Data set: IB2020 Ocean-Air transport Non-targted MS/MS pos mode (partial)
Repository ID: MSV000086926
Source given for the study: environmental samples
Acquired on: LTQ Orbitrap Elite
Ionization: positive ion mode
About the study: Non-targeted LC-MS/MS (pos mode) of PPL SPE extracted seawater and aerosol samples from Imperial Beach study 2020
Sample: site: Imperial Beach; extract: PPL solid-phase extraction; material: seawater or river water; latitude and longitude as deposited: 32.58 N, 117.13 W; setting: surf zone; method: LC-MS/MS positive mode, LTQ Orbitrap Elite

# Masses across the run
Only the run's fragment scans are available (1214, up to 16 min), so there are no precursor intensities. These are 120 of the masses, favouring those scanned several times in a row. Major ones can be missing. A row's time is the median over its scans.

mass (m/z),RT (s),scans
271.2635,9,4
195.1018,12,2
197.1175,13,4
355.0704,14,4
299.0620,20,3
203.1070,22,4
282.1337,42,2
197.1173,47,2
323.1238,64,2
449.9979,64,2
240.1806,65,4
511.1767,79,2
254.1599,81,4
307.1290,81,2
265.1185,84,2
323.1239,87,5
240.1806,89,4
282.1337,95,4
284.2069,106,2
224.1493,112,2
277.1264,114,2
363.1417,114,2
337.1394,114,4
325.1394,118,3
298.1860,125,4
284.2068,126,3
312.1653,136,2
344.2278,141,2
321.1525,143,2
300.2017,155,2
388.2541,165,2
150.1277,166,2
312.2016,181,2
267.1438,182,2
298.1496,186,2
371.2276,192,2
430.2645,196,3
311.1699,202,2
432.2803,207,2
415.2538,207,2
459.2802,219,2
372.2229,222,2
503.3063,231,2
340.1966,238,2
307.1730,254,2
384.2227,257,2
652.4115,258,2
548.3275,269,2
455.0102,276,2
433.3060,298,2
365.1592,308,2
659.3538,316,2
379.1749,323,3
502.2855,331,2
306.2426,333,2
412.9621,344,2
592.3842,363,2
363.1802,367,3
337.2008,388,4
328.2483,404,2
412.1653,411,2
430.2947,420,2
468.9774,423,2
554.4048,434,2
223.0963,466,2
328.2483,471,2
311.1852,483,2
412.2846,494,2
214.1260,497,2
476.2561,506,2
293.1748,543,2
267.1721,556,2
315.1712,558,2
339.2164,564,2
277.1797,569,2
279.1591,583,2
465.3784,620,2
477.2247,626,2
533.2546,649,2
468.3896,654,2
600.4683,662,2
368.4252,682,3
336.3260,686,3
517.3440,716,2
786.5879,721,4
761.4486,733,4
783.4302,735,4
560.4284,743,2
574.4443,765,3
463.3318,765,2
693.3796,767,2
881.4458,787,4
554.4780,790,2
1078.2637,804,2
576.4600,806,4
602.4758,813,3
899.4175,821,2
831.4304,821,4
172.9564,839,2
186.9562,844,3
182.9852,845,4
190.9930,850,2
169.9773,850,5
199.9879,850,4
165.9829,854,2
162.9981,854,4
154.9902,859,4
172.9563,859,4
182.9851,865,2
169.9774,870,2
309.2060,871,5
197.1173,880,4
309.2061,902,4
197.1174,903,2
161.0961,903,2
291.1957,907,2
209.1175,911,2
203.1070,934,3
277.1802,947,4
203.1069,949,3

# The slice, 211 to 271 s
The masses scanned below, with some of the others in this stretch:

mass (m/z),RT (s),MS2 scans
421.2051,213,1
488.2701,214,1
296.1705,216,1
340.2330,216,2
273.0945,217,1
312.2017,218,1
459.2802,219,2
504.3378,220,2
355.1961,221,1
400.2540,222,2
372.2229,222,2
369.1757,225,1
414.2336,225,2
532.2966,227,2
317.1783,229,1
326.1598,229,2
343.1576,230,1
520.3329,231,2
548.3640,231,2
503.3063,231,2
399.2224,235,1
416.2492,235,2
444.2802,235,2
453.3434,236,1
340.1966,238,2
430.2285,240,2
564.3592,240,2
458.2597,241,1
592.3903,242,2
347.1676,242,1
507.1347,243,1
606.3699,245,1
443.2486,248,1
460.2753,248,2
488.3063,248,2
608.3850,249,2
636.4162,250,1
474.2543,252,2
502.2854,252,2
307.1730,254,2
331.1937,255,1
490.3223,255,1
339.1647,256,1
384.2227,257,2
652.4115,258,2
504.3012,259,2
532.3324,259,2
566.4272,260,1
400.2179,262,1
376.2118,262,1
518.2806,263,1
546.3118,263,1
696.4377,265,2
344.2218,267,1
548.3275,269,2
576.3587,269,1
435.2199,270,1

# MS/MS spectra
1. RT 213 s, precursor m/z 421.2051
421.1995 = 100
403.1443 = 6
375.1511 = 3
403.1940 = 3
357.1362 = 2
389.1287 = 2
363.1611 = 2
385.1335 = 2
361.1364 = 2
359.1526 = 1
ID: Likely metal adduct ion. (p = 0.53)

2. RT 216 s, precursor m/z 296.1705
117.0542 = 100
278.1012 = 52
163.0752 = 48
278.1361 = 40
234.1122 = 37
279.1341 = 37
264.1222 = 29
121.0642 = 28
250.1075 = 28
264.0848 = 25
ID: By mass alone: 117.0542 C5H9O3+.

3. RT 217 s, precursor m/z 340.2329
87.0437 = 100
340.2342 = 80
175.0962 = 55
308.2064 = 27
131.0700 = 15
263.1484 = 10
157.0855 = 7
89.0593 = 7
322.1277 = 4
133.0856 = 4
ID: Neutral losses: CH4O to 308.2064. Tentative formulas, best first: C15H34NO7+ 0.69. Assuming C15H34NO7+: assigned product ions: 308.2064 C14H30NO6+, 263.1484 C12H23O6+, 175.0962 C8H15O4+, 157.0855 C8H13O3+, 133.0856 C6H13O3+, 131.0700 C6H11O3+, 89.0593 C4H9O2+, 87.0437 C4H7O2+.

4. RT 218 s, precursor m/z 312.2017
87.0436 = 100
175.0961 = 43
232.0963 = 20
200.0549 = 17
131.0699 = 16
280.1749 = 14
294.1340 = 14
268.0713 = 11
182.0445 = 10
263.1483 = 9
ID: Ion C13H30NO7+, likely [M+NH4]+ of C13H26O7; structure open. A better scan would help confirm this. (p = 0.89).
Peak assignments: 87.0436 C4H7O2+; 131.0699 C6H11O3+; 263.1483 C12H23O6+; 280.1749 C12H26NO6+

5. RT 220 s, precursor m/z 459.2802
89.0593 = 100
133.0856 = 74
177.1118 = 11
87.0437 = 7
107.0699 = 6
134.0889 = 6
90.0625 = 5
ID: [M+H]+ of C20H42O11; best candidate, uncertain: decaethylene glycol, OCCOCCOCCOCCOCCOCCOCCOCCOCCOCCO. (p = 0.70).
Peak assignments: 87.0437 C4H7O2+; 89.0593 C4H9O2+; 107.0699 C4H11O3+; 133.0856 C6H13O3+; 177.1118 C8H17O4+
Ranked candidates for C20H42O11 [M+H]+: 70% decaethylene glycol, OCCOCCOCCOCCOCCOCCOCCOCCOCCOCCO; 30% other

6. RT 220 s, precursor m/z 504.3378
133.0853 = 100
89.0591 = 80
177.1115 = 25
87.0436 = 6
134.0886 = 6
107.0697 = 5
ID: [M+NH4]+ of C22H46O11; best candidate, uncertain: CCOCCOCCOCCOCCOCCOCCOCCOCCOCCOCCO. (p = 0.64).
Peak assignments: 87.0436 C4H7O2+; 89.0591 C4H9O2+; 107.0697 C4H11O3+; 133.0853 C6H13O3+; 177.1115 C8H17O4+
Ranked candidates for C22H46O11 [M+NH4]+: 64% CCOCCOCCOCCOCCOCCOCCOCCOCCOCCOCCO; 3% OCCOCCOCCOCCOCCCCOCCOCCOCCOCCOCCO; 33% other

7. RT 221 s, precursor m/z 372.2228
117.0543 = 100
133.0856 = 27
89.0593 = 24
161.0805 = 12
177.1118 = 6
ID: [M+NH4]+ of C15H30O9, probably COC(=O)COCCOCCOCCOCCOCCOCCO. (p = 0.73).
Peak assignments: 89.0593 C4H9O2+; 117.0543 C5H9O3+; 133.0856 C6H13O3+; 161.0805 C7H13O4+; 177.1118 C8H17O4+
Ranked candidates for C15H30O9 [M+NH4]+: 73% COC(=O)COCCOCCOCCOCCOCCOCCO; 5% O=C(O)CCOCCOCCOCCOCCOCCOCCO; 22% other

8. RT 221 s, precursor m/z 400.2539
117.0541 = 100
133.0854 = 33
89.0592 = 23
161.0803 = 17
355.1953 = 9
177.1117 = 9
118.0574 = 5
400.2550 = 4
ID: Ion C17H38NO9+, likely [M+NH4]+ of C17H34O9; structure open. (p = 0.87).
Peak assignments: 89.0592 C4H9O2+; 117.0541 C5H9O3+; 133.0854 C6H13O3+; 161.0803 C7H13O4+; 177.1117 C8H17O4+; 355.1953 C15H31O9+; 400.2550 C17H38NO9+ (precursor)
Ranked candidates for C17H34O9 [M+NH4]+: 50% CCOCCOCCOCCOCCOCCOCCOCC(=O)OC; 14% CCOC(=O)CCOCCOCCOCCOCCOCCOCCO; 36% other

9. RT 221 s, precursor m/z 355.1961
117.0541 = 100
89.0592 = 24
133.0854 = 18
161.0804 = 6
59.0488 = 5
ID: Appears at about the same time as scan 7, and the two masses fit one molecule, C15H30O9, as [M+NH4]+ there and [M+H]+ here. [M+H]+ of C15H30O9; best candidate, uncertain: COC(=O)COCCOCCOCCOCCOCCOCCO. (p = 0.62).
Peak assignments: 59.0488 C3H7O+; 89.0592 C4H9O2+; 117.0541 C5H9O3+; 133.0854 C6H13O3+; 161.0804 C7H13O4+
Ranked candidates for C15H30O9 [M+H]+: 62% COC(=O)COCCOCCOCCOCCOCCOCCO; 38% other

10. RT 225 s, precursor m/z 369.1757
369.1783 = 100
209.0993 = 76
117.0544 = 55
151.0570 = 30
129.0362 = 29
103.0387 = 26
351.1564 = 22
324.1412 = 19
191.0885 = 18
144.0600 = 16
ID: The ion is C15H29O10+. A better scan would help confirm this.

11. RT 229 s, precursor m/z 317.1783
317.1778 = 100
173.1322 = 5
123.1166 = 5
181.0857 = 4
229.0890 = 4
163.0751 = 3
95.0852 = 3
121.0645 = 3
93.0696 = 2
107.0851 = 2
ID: Ion formula probably C16H29O4S+. Another ion of the same compound would help confirm this. (p = 0.65).
Peak assignments: 93.0696 C7H9+; 95.0852 C7H11+; 107.0851 C8H11+; 121.0645 C8H9O+; 123.1166 C9H15+; 163.0751 C10H11O2+; 173.1322 C13H17+; 181.0857 C10H13O3+; 229.0890 C11H17O3S+; 317.1778 C16H29O4S+ (precursor)

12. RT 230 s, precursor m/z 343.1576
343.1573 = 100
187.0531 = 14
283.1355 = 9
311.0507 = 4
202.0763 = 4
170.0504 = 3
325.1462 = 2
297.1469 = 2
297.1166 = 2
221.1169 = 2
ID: Neutral losses: H2O to 325.1462, C2H4O2 to 283.1355.

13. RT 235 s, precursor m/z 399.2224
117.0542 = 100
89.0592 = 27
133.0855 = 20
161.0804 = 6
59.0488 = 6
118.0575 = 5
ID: [M+H]+ of C17H34O10; best candidate, uncertain: COC(=O)COCCOCCOCCOCCOCCOCCOCCO. (p = 0.60). Class: Carboxylic acids and derivatives.
Peak assignments: 59.0488 C3H7O+; 89.0592 C4H9O2+; 117.0542 C5H9O3+; 133.0855 C6H13O3+; 161.0804 C7H13O4+
Ranked candidates for C17H34O10 [M+H]+: 60% COC(=O)COCCOCCOCCOCCOCCOCCOCCO; 5% O=C(O)CCOCCOCCOCCOCCOCCOCCOCCO; 35% other

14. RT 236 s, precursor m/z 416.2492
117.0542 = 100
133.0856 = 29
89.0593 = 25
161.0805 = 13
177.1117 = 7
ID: Comes out with scan 13, and together they fit one molecule, C17H34O10, as [M+H]+ there and [M+NH4]+ here. [M+NH4]+ of C17H34O10, probably COC(=O)COCCOCCOCCOCCOCCOCCOCCO. (p = 0.70).
Peak assignments: 89.0593 C4H9O2+; 117.0542 C5H9O3+; 133.0856 C6H13O3+; 161.0805 C7H13O4+; 177.1117 C8H17O4+
Ranked candidates for C17H34O10 [M+NH4]+: 70% COC(=O)COCCOCCOCCOCCOCCOCCOCCO; 4% O=C(O)CCOCCOCCOCCOCCOCCOCCOCCO; 26% other

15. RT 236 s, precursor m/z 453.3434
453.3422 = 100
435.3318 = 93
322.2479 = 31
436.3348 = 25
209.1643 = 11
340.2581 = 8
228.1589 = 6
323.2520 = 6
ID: [M+H]+ of C24H44N4O4; best candidate, uncertain: O=C1CCCCCNC(=O)CCCCCNC(=O)CCCCCNC(=O)CCCCCN1. (p = 0.65). Class: Lactams.
Peak assignments: 209.1643 C12H21N2O+; 228.1589 C12H22NO3+; 322.2479 C18H32N3O2+; 340.2581 C18H34N3O3+; 435.3318 C24H43N4O3+; 453.3422 C24H45N4O4+ (precursor)
Ranked candidates for C24H44N4O4 [M+H]+: 65% O=C1CCCCCNC(=O)CCCCCNC(=O)CCCCCNC(=O)CCCCCN1; 35% other

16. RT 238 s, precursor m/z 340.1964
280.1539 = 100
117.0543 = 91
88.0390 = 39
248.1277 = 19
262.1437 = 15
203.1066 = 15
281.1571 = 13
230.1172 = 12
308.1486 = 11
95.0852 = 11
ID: Ion formula probably C14H30NO8+. A better scan would help confirm this.

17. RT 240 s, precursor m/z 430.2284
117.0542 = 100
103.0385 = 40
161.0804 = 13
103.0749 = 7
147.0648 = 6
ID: [M+NH4]+ of C17H32O11, probably COC(=O)COCCOCCOCCOCCOCCOCCOCC(=O)O. (p = 0.74).
Peak assignments: 103.0385 C4H7O3+; 103.0749 C5H11O2+; 117.0542 C5H9O3+; 147.0648 C6H11O4+; 161.0804 C7H13O4+
Ranked candidates for C17H32O11 [M+NH4]+: 74% COC(=O)COCCOCCOCCOCCOCCOCCOCC(=O)O; 26% other

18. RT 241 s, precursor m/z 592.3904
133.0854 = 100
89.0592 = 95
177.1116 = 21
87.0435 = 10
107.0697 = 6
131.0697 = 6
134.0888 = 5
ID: Ion C26H58NO13+, likely [M+NH4]+ of C26H54O13; structure open. (p = 0.77).
Peak assignments: 87.0435 C4H7O2+; 89.0592 C4H9O2+; 107.0697 C4H11O3+; 131.0697 C6H11O3+; 133.0854 C6H13O3+; 177.1116 C8H17O4+
Ranked candidates for C26H54O13 [M+NH4]+: 43% CCOCCOCCOCCOCCOCCOCCOCCOCCOCCOCCOCCOCCO; 5% OCCOCCOCCOCCOCCOCCCCOCCOCCOCCOCCOCCOCCO; 52% other

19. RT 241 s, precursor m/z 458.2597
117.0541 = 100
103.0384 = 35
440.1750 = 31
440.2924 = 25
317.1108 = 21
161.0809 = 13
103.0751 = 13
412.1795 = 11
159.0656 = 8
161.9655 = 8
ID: Ion C19H40NO11+, likely [M+NH4]+ of C19H36O11; structure open. (p = 0.71).
Peak assignments: 103.0384 C4H7O3+; 103.0751 C5H11O2+; 117.0541 C5H9O3+; 159.0656 C7H11O4+; 161.0809 C7H13O4+; 161.9655 C3NO7+
Ranked candidates: 12% NOCCOCCOCCOCCOCCOCCOCCOCCOCCC(=O)O as [M+H]+; 6% COC(=O)COCCOCCOCCOCCOCCOCCOCCOC(C)=O as [M+NH4]+; 82% other

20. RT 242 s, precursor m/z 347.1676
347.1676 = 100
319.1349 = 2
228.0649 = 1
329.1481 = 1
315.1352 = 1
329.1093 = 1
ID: Ion formula probably C14H28NaO8+. Another ion of the same compound would help confirm this.

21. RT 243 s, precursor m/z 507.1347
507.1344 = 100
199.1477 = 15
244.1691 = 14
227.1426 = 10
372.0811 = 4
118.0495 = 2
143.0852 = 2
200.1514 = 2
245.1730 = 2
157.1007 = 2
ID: By mass alone: 157.1007 C12H13+, 143.0852 C11H11+, 118.0495 C4H8NO3+.

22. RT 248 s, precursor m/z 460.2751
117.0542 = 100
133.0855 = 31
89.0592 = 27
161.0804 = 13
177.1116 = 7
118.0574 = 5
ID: [M+NH4]+ of C19H38O11, probably COC(=O)COCCOCCOCCOCCOCCOCCOCCOCCO. (p = 0.74).
Peak assignments: 89.0592 C4H9O2+; 117.0542 C5H9O3+; 133.0855 C6H13O3+; 161.0804 C7H13O4+; 177.1116 C8H17O4+
Ranked candidates for C19H38O11 [M+NH4]+: 74% COC(=O)COCCOCCOCCOCCOCCOCCOCCOCCO; 5% O=C(O)CCOCCOCCOCCOCCOCCOCCOCCOCCO; 21% other

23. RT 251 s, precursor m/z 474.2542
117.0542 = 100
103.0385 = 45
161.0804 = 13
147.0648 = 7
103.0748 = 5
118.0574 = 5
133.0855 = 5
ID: [M+NH4]+ of C19H36O12, probably COC(=O)COCCOCCOCCOCCOCCOCCOCCOCC(=O)O. (p = 0.72).
Peak assignments: 103.0385 C4H7O3+; 103.0748 C5H11O2+; 117.0542 C5H9O3+; 133.0855 C6H13O3+; 147.0648 C6H11O4+; 161.0804 C7H13O4+
Ranked candidates for C19H36O12 [M+NH4]+: 72% COC(=O)COCCOCCOCCOCCOCCOCCOCCOCC(=O)O; 28% other

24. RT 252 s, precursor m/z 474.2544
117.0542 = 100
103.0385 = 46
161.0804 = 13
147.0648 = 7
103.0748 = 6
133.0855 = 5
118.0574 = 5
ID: [M+NH4]+ of C19H36O12, probably COC(=O)COCCOCCOCCOCCOCCOCCOCCOCC(=O)O. (p = 0.72).
Peak assignments: 103.0385 C4H7O3+; 103.0748 C5H11O2+; 117.0542 C5H9O3+; 133.0855 C6H13O3+; 147.0648 C6H11O4+; 161.0804 C7H13O4+
Ranked candidates for C19H36O12 [M+NH4]+: 72% COC(=O)COCCOCCOCCOCCOCCOCCOCCOCC(=O)O; 28% other

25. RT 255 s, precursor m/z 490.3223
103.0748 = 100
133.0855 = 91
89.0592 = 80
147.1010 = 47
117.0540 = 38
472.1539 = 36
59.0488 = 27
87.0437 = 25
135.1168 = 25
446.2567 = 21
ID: Ion formula probably C21H48NO11+. (p = 0.83).
Peak assignments: 59.0488 C3H7O+; 87.0437 C4H7O2+; 89.0592 C4H9O2+; 103.0748 C5H11O2+; 117.0540 C5H9O3+; 133.0855 C6H13O3+; 135.1168 C10H15+; 147.1010 C7H15O3+; 446.2567 C18H40NO11+

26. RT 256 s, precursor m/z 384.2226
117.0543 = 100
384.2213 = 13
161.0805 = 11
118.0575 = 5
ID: [M+NH4]+ of C16H30O9; best candidate, uncertain: CCOC(=O)CCOCCOCCOCCOCCOCC(=O)OC. (p = 0.66). Class: Carboxylic acids and derivatives.
Peak assignments: 117.0543 C5H9O3+; 161.0805 C7H13O4+; 384.2213 C16H34NO9+ (precursor)
Ranked candidates for C16H30O9 [M+NH4]+: 66% CCOC(=O)CCOCCOCCOCCOCCOCC(=O)OC; 34% other

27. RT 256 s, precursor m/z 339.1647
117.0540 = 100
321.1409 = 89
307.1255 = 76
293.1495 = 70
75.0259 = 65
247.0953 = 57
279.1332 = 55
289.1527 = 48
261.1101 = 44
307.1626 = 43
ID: By mass alone: 117.0540 C5H9O3+.

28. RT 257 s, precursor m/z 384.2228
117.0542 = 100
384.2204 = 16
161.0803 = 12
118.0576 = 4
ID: [M+NH4]+ of C16H30O9; best candidate, uncertain: CCOC(=O)CCOCCOCCOCCOCCOCC(=O)OC. (p = 0.66).
Peak assignments: 117.0542 C5H9O3+; 161.0803 C7H13O4+; 384.2204 C16H34NO9+ (precursor)
Ranked candidates for C16H30O9 [M+NH4]+: 66% CCOC(=O)CCOCCOCCOCCOCCOCC(=O)OC; 34% other

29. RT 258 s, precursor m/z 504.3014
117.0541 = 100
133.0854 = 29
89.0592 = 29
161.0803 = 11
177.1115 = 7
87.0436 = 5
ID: [M+NH4]+ of C21H42O12, probably COC(=O)COCCOCCOCCOCCOCCOCCOCCOCCOCCO. (p = 0.79).
Peak assignments: 87.0436 C4H7O2+; 89.0592 C4H9O2+; 117.0541 C5H9O3+; 133.0854 C6H13O3+; 161.0803 C7H13O4+; 177.1115 C8H17O4+
Ranked candidates for C21H42O12 [M+NH4]+: 79% COC(=O)COCCOCCOCCOCCOCCOCCOCCOCCOCCO; 21% other

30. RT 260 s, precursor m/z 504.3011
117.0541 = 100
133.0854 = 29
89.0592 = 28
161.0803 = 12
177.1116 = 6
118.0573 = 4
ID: [M+NH4]+ of C21H42O12, probably COC(=O)COCCOCCOCCOCCOCCOCCOCCOCCOCCO. (p = 0.79).
Peak assignments: 89.0592 C4H9O2+; 117.0541 C5H9O3+; 133.0854 C6H13O3+; 161.0803 C7H13O4+; 177.1116 C8H17O4+
Ranked candidates for C21H42O12 [M+NH4]+: 79% COC(=O)COCCOCCOCCOCCOCCOCCOCCOCCOCCO; 21% other

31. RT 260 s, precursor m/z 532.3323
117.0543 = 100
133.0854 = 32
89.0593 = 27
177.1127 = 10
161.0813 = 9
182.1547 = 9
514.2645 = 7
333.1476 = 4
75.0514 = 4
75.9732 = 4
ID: [M+NH4]+ of C23H46O12; best candidate, uncertain: CCOC(=O)CCOCCOCCOCCOCCOCCOCCOCCOCCOCCO. A better scan would help confirm this. (p = 0.59).
Peak assignments: 89.0593 C4H9O2+; 117.0543 C5H9O3+; 133.0854 C6H13O3+; 161.0813 C7H13O4+
Ranked candidates for C23H46O12 [M+NH4]+: 59% CCOC(=O)CCOCCOCCOCCOCCOCCOCCOCCOCCOCCO; 5% OCCOCCOCCOCCOCCOCCOCCOCCOCCOCCOCC1CO1; 36% other

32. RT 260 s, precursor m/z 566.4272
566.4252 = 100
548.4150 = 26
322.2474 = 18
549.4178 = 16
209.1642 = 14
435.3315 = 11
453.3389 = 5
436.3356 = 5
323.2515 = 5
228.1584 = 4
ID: Ion C30H56N5O5+, likely [M+H]+ of C30H55N5O5; structure open. (p = 0.84).
Peak assignments: 209.1642 C12H21N2O+; 228.1584 C12H22NO3+; 322.2474 C18H32N3O2+; 435.3315 C24H43N4O3+; 548.4150 C30H54N5O4+; 566.4252 C30H56N5O5+ (precursor)
Ranked candidates for C30H55N5O5 [M+H]+: 45% O=C1CCCCCNC(=O)CCCCCNC(=O)CCCCCNC(=O)CCCCCNC(=O)CCCCCN1; 55% other

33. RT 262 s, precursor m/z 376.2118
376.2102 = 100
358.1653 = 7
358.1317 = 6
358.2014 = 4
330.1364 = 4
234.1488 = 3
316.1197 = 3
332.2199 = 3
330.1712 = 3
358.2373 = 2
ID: Likely metal adduct ion. (p = 0.59)

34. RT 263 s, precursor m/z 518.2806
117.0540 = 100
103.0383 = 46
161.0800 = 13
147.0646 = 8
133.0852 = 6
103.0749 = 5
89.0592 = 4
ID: [M+NH4]+ of C21H40O13; best candidate, uncertain: COC(=O)COCCOCCOCCOCCOCCOCCOCCOCCOCC(=O)O. (p = 0.67).
Peak assignments: 89.0592 C4H9O2+; 103.0383 C4H7O3+; 103.0749 C5H11O2+; 117.0540 C5H9O3+; 133.0852 C6H13O3+; 147.0646 C6H11O4+; 161.0800 C7H13O4+
Ranked candidates for C21H40O13 [M+NH4]+: 67% COC(=O)COCCOCCOCCOCCOCCOCCOCCOCCOCC(=O)O; 33% other

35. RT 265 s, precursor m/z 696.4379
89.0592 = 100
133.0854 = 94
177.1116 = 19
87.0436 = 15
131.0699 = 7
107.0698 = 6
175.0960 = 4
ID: [M+NH4]+ of C30H62O16, probably HO-PEG15-OH, OCCOCCOCCOCCOCCOCCOCCOCCOCCOCCOCCOCCOCCOCCOCCO. (p = 0.89). Class: Organooxygen compounds.
Peak assignments: 87.0436 C4H7O2+; 89.0592 C4H9O2+; 107.0698 C4H11O3+; 131.0699 C6H11O3+; 133.0854 C6H13O3+; 175.0960 C8H15O4+; 177.1116 C8H17O4+
Ranked candidates for C30H62O16 [M+NH4]+: 89% HO-PEG15-OH, OCCOCCOCCOCCOCCOCCOCCOCCOCCOCCOCCOCCOCCOCCOCCO; 11% other

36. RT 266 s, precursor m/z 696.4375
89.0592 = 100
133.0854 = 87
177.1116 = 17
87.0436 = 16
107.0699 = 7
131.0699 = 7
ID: [M+NH4]+ of C30H62O16, probably HO-PEG15-OH, OCCOCCOCCOCCOCCOCCOCCOCCOCCOCCOCCOCCOCCOCCOCCO. (p = 0.89).
Peak assignments: 87.0436 C4H7O2+; 89.0592 C4H9O2+; 107.0699 C4H11O3+; 131.0699 C6H11O3+; 133.0854 C6H13O3+; 177.1116 C8H17O4+
Ranked candidates for C30H62O16 [M+NH4]+: 89% HO-PEG15-OH, OCCOCCOCCOCCOCCOCCOCCOCCOCCOCCOCCOCCOCCOCCOCCO; 11% other

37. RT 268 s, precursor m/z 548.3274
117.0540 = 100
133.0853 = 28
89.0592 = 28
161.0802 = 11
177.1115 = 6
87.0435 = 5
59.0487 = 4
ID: [M+NH4]+ of C23H46O13, probably COC(=O)COCCOCCOCCOCCOCCOCCOCCOCCOCCOCCO. (p = 0.73). Class: Carboxylic acids and derivatives.
Peak assignments: 59.0487 C3H7O+; 87.0435 C4H7O2+; 89.0592 C4H9O2+; 117.0540 C5H9O3+; 133.0853 C6H13O3+; 161.0802 C7H13O4+; 177.1115 C8H17O4+
Ranked candidates for C23H46O13 [M+NH4]+: 73% COC(=O)COCCOCCOCCOCCOCCOCCOCCOCCOCCOCCO; 4% O=C(O)CCOCCOCCOCCOCCOCCOCCOCCOCCOCCOCCO; 23% other

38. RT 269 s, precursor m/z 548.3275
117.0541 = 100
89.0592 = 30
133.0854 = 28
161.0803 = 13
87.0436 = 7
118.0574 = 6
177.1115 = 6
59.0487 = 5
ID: [M+NH4]+ of C23H46O13, probably COC(=O)COCCOCCOCCOCCOCCOCCOCCOCCOCCOCCO. (p = 0.73). Class: Carboxylic acids and derivatives.
Peak assignments: 59.0487 C3H7O+; 87.0436 C4H7O2+; 89.0592 C4H9O2+; 117.0541 C5H9O3+; 133.0854 C6H13O3+; 161.0803 C7H13O4+; 177.1115 C8H17O4+
Ranked candidates for C23H46O13 [M+NH4]+: 73% COC(=O)COCCOCCOCCOCCOCCOCCOCCOCCOCCOCCO; 4% O=C(O)CCOCCOCCOCCOCCOCCOCCOCCOCCOCCOCCO; 23% other

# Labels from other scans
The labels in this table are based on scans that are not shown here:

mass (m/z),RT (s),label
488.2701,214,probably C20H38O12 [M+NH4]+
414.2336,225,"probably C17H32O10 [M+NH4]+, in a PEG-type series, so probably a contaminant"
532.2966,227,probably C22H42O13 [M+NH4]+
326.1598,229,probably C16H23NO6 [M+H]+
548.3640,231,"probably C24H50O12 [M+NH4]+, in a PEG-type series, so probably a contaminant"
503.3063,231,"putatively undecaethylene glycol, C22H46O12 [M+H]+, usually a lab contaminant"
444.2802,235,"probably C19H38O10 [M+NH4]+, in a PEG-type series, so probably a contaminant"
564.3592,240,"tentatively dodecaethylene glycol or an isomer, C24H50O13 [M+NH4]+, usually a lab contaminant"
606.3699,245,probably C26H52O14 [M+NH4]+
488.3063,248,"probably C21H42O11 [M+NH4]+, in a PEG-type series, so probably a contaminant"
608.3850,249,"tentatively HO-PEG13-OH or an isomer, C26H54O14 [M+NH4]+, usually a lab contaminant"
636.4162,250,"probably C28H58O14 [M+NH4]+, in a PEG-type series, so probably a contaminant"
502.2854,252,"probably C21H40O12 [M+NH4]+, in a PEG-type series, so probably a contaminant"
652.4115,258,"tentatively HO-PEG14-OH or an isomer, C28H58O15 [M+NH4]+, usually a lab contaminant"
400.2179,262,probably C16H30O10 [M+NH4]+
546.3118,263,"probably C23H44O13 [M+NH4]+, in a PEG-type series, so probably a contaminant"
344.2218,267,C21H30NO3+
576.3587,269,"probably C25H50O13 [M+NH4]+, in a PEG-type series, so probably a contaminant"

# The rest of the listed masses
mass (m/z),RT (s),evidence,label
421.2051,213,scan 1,probably a metal adduct ion
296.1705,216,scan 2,unknown
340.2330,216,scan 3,unknown
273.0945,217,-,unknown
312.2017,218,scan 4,"probably C13H26O7 [M+NH4]+, in a PEG-type series, so probably a contaminant"
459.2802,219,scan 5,"tentatively decaethylene glycol, C20H42O11 [M+H]+, usually a lab contaminant"
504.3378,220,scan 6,"tentatively CCOCCOCCOCCOCCOCCOCCOCCOCCOCCOCCO, C22H46O11 [M+NH4]+, usually a lab contaminant"
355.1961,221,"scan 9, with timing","probably [M+H]+ of the molecule that gives 372.2229 (likely COC(=O)COCCOCCOCCOCCOCCOCCO), usually a lab contaminant"
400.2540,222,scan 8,"probably C17H34O9 [M+NH4]+, in a PEG-type series, so probably a contaminant"
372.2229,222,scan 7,"likely COC(=O)COCCOCCOCCOCCOCCOCCO, C15H30O9 [M+NH4]+, usually a lab contaminant"
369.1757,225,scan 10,probably C15H29O10+
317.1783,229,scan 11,tentatively C16H29O4S+
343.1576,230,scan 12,unknown
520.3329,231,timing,"probably [M+NH4]+ of the molecule that gives 503.3063 (putatively undecaethylene glycol), usually a lab contaminant"
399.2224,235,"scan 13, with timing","probably [M+H]+ of the molecule that gives 416.2492 (likely COC(=O)COCCOCCOCCOCCOCCOCCOCCO), usually a lab contaminant"
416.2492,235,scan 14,"likely COC(=O)COCCOCCOCCOCCOCCOCCOCCO, C17H34O10 [M+NH4]+, usually a lab contaminant"
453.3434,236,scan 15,"tentatively O=C1CCCCCNC(=O)CCCCCNC(=O)CCCCCNC(=O)CCCCCN1, C24H44N4O4 [M+H]+, usually a lab contaminant"
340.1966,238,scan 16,tentatively C14H30NO8+
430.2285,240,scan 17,"likely COC(=O)COCCOCCOCCOCCOCCOCCOCC(=O)O, C17H32O11 [M+NH4]+, usually a lab contaminant"
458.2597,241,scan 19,"probably C19H36O11 [M+NH4]+, in a PEG-type series, so probably a contaminant"
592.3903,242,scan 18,"probably C26H54O13 [M+NH4]+, in a PEG-type series, so probably a contaminant"
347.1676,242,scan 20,tentatively C14H28NaO8+
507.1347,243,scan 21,unknown
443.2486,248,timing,"probably [M+H]+ of the molecule that gives 460.2753 (likely COC(=O)COCCOCCOCCOCCOCCOCCOCCOCCO), usually a lab contaminant"
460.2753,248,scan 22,"likely COC(=O)COCCOCCOCCOCCOCCOCCOCCOCCO, C19H38O11 [M+NH4]+, usually a lab contaminant"
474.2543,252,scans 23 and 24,"likely COC(=O)COCCOCCOCCOCCOCCOCCOCCOCC(=O)O, C19H36O12 [M+NH4]+, usually a lab contaminant"
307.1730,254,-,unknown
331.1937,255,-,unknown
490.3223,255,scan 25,tentatively C21H48NO11+
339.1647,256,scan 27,unknown
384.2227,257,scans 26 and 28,"tentatively CCOC(=O)CCOCCOCCOCCOCCOCC(=O)OC, C16H30O9 [M+NH4]+, usually a lab contaminant"
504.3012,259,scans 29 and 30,"likely COC(=O)COCCOCCOCCOCCOCCOCCOCCOCCOCCO, C21H42O12 [M+NH4]+, usually a lab contaminant"
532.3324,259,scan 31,"tentatively CCOC(=O)CCOCCOCCOCCOCCOCCOCCOCCOCCOCCO, C23H46O12 [M+NH4]+, usually a lab contaminant"
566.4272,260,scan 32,probably C30H55N5O5 [M+H]+
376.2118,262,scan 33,probably a metal adduct ion
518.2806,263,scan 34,"tentatively COC(=O)COCCOCCOCCOCCOCCOCCOCCOCCOCC(=O)O, C21H40O13 [M+NH4]+, usually a lab contaminant"
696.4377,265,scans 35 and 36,"likely HO-PEG15-OH, C30H62O16 [M+NH4]+, usually a lab contaminant"
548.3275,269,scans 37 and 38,"likely COC(=O)COCCOCCOCCOCCOCCOCCOCCOCCOCCOCCO, C23H46O13 [M+NH4]+, usually a lab contaminant"
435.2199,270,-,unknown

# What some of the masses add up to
- At 222 s, 2 masses probably come from one molecule, likely COC(=O)COCCOCCOCCOCCOCCOCCO (C15H30O9), usually a lab contaminant: 372.2229 [M+NH4]+ and 355.1961 [M+H]+.
- At 231 s, 2 masses probably come from one molecule, putatively undecaethylene glycol (C22H46O12), usually a lab contaminant: 503.3063 [M+H]+ and 520.3329 [M+NH4]+.
- At 235 s, 2 masses probably come from one molecule, likely COC(=O)COCCOCCOCCOCCOCCOCCOCCO (C17H34O10), usually a lab contaminant: 416.2492 [M+NH4]+ and 399.2224 [M+H]+.
- At 248 s, 2 masses probably come from one molecule, likely COC(=O)COCCOCCOCCOCCOCCOCCOCCOCCO (C19H38O11), usually a lab contaminant: 460.2753 [M+NH4]+ and 443.2486 [M+H]+.